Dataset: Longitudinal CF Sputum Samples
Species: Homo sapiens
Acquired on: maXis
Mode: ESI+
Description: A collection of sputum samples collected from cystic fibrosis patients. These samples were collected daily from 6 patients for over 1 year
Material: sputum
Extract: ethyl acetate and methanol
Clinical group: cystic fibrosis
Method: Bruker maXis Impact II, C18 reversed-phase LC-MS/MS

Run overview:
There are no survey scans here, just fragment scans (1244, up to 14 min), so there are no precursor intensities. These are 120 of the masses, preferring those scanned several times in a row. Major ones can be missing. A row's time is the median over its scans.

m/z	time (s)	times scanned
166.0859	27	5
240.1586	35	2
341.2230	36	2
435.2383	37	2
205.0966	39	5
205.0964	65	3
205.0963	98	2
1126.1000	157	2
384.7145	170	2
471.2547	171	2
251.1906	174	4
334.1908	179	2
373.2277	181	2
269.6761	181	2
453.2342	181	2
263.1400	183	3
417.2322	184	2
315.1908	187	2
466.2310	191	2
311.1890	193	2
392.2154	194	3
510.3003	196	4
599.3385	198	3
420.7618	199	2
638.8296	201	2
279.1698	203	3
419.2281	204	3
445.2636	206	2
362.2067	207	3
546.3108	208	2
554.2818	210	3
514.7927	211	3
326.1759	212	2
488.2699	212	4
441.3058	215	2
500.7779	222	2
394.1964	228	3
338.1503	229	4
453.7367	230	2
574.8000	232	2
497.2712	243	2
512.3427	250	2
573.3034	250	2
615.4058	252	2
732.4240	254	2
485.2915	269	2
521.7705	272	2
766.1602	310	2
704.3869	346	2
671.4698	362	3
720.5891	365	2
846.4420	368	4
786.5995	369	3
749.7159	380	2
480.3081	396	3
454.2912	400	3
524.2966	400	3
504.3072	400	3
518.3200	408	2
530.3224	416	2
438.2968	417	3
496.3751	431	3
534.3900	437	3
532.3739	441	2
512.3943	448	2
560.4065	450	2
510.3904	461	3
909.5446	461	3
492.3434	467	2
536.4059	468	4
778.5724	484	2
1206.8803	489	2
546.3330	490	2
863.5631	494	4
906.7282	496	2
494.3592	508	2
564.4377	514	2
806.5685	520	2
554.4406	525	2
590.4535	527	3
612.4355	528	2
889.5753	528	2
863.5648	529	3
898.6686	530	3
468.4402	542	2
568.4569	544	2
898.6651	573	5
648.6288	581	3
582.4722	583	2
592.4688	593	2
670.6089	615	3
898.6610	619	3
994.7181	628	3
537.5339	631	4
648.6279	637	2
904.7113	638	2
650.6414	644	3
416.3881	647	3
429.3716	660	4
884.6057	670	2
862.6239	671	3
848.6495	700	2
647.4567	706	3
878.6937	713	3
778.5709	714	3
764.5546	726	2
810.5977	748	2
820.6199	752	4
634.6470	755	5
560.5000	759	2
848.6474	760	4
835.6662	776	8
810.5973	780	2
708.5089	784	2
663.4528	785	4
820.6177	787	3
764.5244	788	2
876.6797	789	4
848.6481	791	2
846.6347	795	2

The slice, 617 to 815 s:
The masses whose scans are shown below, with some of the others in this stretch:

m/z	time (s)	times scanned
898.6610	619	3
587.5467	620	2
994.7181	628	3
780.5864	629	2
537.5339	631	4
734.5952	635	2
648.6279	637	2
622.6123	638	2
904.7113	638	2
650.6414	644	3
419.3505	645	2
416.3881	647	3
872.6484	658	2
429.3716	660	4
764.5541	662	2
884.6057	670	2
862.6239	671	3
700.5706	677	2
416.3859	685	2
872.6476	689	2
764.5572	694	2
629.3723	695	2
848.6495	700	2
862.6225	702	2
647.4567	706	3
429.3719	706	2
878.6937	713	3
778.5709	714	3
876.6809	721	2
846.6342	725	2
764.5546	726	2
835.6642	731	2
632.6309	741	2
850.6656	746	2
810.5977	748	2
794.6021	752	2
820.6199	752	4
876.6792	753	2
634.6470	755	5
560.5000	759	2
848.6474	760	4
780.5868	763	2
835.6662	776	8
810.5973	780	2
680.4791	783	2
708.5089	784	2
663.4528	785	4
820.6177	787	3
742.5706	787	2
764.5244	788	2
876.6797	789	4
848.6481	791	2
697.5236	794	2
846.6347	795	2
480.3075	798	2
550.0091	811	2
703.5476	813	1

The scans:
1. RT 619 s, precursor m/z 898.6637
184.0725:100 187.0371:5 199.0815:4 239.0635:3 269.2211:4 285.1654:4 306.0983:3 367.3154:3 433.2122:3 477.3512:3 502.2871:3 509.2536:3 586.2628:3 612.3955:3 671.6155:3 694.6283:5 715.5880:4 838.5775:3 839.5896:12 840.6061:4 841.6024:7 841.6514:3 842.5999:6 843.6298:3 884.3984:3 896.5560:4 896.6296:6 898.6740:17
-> Neutral losses: C3H9N to 839.5896. Ion formula probably C54H93NO7P+. A better scan would help confirm this. Estimated probability 0.64.

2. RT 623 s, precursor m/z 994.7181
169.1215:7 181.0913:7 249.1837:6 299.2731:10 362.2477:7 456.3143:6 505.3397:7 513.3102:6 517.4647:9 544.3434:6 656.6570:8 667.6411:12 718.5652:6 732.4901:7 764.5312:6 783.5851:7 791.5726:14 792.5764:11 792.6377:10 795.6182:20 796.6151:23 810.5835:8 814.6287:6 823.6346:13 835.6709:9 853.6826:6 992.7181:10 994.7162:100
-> A weak lead: Hex2Cer 42:2;O2, C54H101NO13, [M+Na]+. This ion alone may not settle the call. Estimated probability 0.66.

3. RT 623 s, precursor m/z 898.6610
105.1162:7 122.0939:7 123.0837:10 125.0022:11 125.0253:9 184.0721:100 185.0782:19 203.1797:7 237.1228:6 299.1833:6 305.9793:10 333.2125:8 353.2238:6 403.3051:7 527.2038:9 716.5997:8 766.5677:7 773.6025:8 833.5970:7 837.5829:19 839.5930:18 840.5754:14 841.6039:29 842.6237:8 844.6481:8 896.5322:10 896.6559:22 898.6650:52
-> Ion formula probably C52H94NNaO7P+. This ion alone may not settle the call. Estimated probability 0.70.

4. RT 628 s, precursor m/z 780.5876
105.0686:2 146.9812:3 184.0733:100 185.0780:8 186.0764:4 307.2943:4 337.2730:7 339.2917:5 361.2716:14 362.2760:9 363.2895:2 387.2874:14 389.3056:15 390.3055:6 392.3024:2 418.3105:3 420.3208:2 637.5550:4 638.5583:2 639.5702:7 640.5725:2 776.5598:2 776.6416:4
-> Ion formula probably C45H83NO7P+. Estimated probability 0.89.

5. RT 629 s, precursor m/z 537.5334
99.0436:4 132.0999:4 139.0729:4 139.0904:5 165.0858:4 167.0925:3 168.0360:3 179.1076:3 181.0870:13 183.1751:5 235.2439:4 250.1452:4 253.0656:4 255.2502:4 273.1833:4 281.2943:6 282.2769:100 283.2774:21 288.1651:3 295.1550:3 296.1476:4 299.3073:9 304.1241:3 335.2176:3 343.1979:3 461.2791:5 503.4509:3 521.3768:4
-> Ion formula probably C34H69N2O2+. A better scan would help confirm this.

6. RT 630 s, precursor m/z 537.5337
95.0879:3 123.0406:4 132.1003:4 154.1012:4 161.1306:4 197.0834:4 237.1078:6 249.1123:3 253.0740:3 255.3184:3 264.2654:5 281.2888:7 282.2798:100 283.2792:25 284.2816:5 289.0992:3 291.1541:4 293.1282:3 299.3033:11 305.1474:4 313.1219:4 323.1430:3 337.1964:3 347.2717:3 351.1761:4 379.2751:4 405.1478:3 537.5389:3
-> [M+H]+ of C34H68N2O2; a weak lead is N-[2-(hexadecanoylamino)ethyl]hexadecanamide, CCCCCCCCCCCCCCCC(=O)NCCNC(=O)CCCCCCCCCCCCCCC or something close to it. Estimated probability 0.66. Class: Fatty Acyls.

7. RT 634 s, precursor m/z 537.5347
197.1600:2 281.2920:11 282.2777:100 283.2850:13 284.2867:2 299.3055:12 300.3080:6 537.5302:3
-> [M+H]+ of C34H68N2O2; a weak lead is N-[2-(hexadecanoylamino)ethyl]hexadecanamide, CCCCCCCCCCCCCCCC(=O)NCCNC(=O)CCCCCCCCCCCCCCC or something close to it. Estimated probability 0.66.

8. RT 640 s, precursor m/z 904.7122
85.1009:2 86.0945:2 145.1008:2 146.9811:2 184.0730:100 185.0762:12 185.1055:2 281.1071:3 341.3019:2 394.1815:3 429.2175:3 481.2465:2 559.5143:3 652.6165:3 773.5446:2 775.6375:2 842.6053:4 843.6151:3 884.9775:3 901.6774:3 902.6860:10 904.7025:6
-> A weak lead: PC O-46:6, C54H98NO7P, [M+H]+. A better scan would help confirm this. Estimated probability 0.69.

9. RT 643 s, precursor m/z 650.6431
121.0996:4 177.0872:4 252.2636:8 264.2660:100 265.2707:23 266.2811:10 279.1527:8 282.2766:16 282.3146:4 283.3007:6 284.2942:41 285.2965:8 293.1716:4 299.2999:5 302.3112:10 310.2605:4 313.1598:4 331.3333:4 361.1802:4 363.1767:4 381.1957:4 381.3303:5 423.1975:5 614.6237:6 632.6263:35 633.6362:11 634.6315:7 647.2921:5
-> Ion formula C42H84NO3+; adduct and structure open.

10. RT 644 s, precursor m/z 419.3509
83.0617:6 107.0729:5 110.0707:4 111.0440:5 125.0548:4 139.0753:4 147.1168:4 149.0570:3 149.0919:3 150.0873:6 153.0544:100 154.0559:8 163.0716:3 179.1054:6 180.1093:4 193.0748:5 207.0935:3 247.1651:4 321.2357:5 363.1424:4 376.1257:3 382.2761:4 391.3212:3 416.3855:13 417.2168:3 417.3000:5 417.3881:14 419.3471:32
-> Ion formula probably C27H47O3+. Estimated probability 0.83.

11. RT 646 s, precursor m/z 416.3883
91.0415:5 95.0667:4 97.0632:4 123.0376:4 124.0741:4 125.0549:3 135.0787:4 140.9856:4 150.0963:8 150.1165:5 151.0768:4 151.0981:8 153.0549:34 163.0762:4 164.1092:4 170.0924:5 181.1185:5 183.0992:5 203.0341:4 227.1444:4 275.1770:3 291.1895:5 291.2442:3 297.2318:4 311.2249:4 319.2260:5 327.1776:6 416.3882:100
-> Ion formula probably C28H50NO+. A better scan would help confirm this.

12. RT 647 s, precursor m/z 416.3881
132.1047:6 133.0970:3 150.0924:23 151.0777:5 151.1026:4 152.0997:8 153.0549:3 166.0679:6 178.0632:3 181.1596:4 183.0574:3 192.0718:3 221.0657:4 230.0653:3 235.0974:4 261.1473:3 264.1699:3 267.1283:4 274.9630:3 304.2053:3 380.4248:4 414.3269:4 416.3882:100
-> Ion formula probably C28H50NO+. A better scan would help confirm this.

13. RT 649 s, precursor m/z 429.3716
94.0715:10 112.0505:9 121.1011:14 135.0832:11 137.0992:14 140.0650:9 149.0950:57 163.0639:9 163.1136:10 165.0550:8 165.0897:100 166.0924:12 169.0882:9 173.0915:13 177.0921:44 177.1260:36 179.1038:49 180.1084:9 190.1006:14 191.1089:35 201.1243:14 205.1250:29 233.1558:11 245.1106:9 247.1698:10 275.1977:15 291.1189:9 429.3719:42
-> Ion formula probably C29H49O2+.

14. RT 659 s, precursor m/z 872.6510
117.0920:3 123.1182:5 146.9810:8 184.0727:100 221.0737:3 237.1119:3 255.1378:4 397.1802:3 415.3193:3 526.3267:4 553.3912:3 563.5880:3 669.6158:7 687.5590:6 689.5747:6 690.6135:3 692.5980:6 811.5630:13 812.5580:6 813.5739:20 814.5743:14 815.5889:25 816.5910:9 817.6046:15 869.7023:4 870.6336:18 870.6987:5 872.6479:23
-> Ion formula probably C52H91NO7P+. Estimated probability 0.58.

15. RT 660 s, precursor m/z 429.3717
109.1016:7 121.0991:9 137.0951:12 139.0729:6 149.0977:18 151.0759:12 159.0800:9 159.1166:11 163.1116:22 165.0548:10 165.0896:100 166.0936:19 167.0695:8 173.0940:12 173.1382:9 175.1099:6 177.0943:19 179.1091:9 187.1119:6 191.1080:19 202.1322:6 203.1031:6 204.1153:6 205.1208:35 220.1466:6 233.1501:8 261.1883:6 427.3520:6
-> Ion formula C29H49O2+; adduct and structure open.

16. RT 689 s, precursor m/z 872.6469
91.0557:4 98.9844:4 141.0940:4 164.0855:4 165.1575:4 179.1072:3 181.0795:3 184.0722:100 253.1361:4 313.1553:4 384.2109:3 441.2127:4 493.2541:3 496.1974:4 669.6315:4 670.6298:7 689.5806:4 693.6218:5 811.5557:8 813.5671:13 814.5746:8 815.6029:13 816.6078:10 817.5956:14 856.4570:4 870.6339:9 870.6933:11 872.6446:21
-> Ion formula C50H92NNaO7P+; adduct and structure open. This ion alone may not settle the call. Estimated probability 0.94.

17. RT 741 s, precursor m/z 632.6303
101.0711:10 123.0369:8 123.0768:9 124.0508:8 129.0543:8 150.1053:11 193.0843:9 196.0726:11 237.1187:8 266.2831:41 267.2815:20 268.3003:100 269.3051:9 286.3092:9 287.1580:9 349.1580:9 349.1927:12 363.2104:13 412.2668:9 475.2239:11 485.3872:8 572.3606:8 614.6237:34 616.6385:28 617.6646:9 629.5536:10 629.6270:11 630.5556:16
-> Ion formula probably C42H82NO2+. A better scan would help confirm this. Estimated probability 0.73.

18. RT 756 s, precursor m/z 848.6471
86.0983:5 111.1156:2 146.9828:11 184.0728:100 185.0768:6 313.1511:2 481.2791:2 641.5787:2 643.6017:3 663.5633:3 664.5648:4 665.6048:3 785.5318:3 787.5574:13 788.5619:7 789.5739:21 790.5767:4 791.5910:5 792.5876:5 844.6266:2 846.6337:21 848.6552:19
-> Neutral losses: C3H9N to 789.5739. A weak lead: PC O-42:6, C50H90NO7P, [M+H]+. A better scan would help confirm this. Estimated probability 0.68.

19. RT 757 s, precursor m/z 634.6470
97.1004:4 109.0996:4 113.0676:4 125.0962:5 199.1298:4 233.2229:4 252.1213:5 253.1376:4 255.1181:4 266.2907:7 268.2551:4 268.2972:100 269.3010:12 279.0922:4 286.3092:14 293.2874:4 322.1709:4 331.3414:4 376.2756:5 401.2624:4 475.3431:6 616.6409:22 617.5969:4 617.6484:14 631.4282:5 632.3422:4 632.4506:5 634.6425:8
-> C42H84NO2+; most likely C42H83NO2 as [M+H]+. No structure assigned.

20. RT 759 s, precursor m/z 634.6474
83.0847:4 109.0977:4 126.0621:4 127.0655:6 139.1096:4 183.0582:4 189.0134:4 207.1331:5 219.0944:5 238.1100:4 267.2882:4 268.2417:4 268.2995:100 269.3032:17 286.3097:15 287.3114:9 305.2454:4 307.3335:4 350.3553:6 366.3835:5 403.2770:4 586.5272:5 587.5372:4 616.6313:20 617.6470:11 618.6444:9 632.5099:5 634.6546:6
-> C42H84NO2+; most likely C42H83NO2 as [M+H]+. No structure assigned. Estimated probability 0.82.

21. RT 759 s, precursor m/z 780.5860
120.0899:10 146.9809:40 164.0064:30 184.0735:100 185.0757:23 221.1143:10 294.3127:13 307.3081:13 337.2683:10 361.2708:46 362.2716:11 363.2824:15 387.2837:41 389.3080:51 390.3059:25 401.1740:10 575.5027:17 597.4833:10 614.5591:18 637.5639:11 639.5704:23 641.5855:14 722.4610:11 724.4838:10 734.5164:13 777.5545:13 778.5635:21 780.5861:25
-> Ion formula probably C45H83NO7P+. A better scan would help confirm this.

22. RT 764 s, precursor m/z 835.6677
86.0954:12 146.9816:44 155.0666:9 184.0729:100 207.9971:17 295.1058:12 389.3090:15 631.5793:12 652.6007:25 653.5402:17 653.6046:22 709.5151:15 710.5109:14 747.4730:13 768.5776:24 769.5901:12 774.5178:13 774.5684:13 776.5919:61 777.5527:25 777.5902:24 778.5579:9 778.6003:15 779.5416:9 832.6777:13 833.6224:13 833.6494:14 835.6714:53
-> Neutral losses: C3H9N to 776.5919. C49H92N2O6P+; most likely C49H91N2O6P as [M+H]+. No structure assigned.

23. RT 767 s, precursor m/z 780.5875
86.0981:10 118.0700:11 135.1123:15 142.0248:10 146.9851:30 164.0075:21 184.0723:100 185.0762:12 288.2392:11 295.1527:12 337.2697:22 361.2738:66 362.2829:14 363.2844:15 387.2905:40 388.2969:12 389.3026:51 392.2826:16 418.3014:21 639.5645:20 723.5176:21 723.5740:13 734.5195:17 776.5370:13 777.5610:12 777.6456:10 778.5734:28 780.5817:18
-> Ion formula probably C45H83NO7P+. Estimated probability 0.82.

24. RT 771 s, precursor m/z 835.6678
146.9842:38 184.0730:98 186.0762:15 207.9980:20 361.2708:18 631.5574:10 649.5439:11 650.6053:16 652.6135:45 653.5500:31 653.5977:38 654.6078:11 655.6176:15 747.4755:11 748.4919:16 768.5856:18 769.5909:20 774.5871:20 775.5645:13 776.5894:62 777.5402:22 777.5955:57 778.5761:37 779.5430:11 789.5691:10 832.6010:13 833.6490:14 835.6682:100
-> Probably SM 44:4;O3, C49H93N2O7P, as [M+H-H2O]+.

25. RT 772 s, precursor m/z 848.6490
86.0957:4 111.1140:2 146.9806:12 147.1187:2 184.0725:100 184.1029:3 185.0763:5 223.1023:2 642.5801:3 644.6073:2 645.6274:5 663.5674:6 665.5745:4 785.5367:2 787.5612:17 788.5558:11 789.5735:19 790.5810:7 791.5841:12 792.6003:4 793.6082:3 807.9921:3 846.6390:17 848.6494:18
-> Neutral losses: C3H9N to 789.5735. A weak lead: PC O-42:6, C50H90NO7P, [M+H]+. A better scan would help confirm this. Estimated probability 0.68.

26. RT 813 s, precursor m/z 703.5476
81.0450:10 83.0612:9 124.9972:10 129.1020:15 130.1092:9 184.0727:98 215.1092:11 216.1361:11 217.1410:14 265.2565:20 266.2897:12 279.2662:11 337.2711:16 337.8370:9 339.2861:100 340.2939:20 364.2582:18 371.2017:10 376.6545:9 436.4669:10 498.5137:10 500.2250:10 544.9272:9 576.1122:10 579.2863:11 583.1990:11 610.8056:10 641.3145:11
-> Small ions: 129.1020 C6H13N2O+, 81.0450 C4H5N2+.

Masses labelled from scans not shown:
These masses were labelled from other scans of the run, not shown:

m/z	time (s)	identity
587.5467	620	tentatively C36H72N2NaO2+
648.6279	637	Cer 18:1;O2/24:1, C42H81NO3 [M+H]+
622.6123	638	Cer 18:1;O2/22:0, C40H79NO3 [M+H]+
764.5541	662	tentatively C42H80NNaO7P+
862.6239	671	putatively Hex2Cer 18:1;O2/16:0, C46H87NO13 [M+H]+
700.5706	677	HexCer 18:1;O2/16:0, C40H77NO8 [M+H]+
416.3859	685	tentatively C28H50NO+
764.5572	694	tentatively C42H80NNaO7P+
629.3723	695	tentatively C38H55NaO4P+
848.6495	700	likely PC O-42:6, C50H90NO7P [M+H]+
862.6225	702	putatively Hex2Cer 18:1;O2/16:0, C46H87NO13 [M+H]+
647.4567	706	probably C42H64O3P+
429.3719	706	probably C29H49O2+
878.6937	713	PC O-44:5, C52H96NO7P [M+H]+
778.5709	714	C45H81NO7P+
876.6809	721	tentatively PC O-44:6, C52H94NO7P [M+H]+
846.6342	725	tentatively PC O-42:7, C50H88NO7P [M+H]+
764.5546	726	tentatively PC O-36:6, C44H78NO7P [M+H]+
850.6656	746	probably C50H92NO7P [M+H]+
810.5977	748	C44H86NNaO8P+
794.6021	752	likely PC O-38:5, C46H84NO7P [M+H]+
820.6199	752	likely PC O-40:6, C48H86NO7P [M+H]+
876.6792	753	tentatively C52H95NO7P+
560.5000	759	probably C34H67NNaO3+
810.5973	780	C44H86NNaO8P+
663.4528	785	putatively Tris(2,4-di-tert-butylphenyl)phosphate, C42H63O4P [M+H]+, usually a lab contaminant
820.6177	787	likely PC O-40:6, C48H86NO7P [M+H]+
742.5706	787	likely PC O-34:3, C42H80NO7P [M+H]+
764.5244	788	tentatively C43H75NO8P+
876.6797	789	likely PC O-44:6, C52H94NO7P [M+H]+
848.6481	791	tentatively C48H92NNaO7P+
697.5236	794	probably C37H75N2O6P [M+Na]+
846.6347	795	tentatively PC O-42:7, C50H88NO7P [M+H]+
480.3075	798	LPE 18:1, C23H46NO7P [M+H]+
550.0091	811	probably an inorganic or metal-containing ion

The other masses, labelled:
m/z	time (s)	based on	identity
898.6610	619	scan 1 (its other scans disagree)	tentatively C54H93NO7P+
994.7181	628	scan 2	tentatively Hex2Cer 42:2;O2, C54H101NO13 [M+Na]+
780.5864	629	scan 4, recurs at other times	tentatively C45H83NO7P+ (perhaps background, or a peak's tail)
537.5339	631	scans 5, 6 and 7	tentatively N-[2-(hexadecanoylamino)ethyl]hexadecanamide or an isomer, C34H68N2O2 [M+H]+, usually a lab contaminant
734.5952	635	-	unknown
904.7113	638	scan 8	tentatively PC O-46:6, C54H98NO7P [M+H]+
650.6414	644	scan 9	probably C42H84NO3+
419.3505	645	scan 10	tentatively C27H47O3+
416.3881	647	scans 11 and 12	tentatively C28H50NO+
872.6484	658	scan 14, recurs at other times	tentatively C52H91NO7P+ (perhaps background, or a peak's tail)
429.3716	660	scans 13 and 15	tentatively C29H49O2+
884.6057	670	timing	probably [M+Na]+ of the molecule that gives 862.6239 (putatively Hex2Cer 18:1;O2/16:0)
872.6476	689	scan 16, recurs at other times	probably C50H92NNaO7P+ (perhaps background, or a peak's tail)
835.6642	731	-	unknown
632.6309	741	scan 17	tentatively C42H82NO2+
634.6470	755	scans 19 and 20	probably C42H83NO2 [M+H]+
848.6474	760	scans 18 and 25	tentatively PC O-42:6, C50H90NO7P [M+H]+
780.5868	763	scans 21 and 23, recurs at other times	tentatively C45H83NO7P+ (perhaps background, or a peak's tail)
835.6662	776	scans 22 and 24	likely SM 44:4;O3, C49H93N2O7P [M+H-H2O]+
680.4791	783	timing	probably [M+NH4]+ of the molecule that gives 663.4528 (putatively Tris(2,4-di-tert-butylphenyl)phosphate), usually a lab contaminant
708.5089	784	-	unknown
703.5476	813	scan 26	unknown

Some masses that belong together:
- At 671 s, 2 masses probably come from one molecule, putatively Hex2Cer 18:1;O2/16:0 (C46H87NO13): 862.6239 [M+H]+ and 884.6057 [M+Na]+.
- At 785 s, 2 masses probably come from one molecule, putatively Tris(2,4-di-tert-butylphenyl)phosphate (C42H63O4P), usually a lab contaminant: 663.4528 [M+H]+ and 680.4791 [M+NH4]+.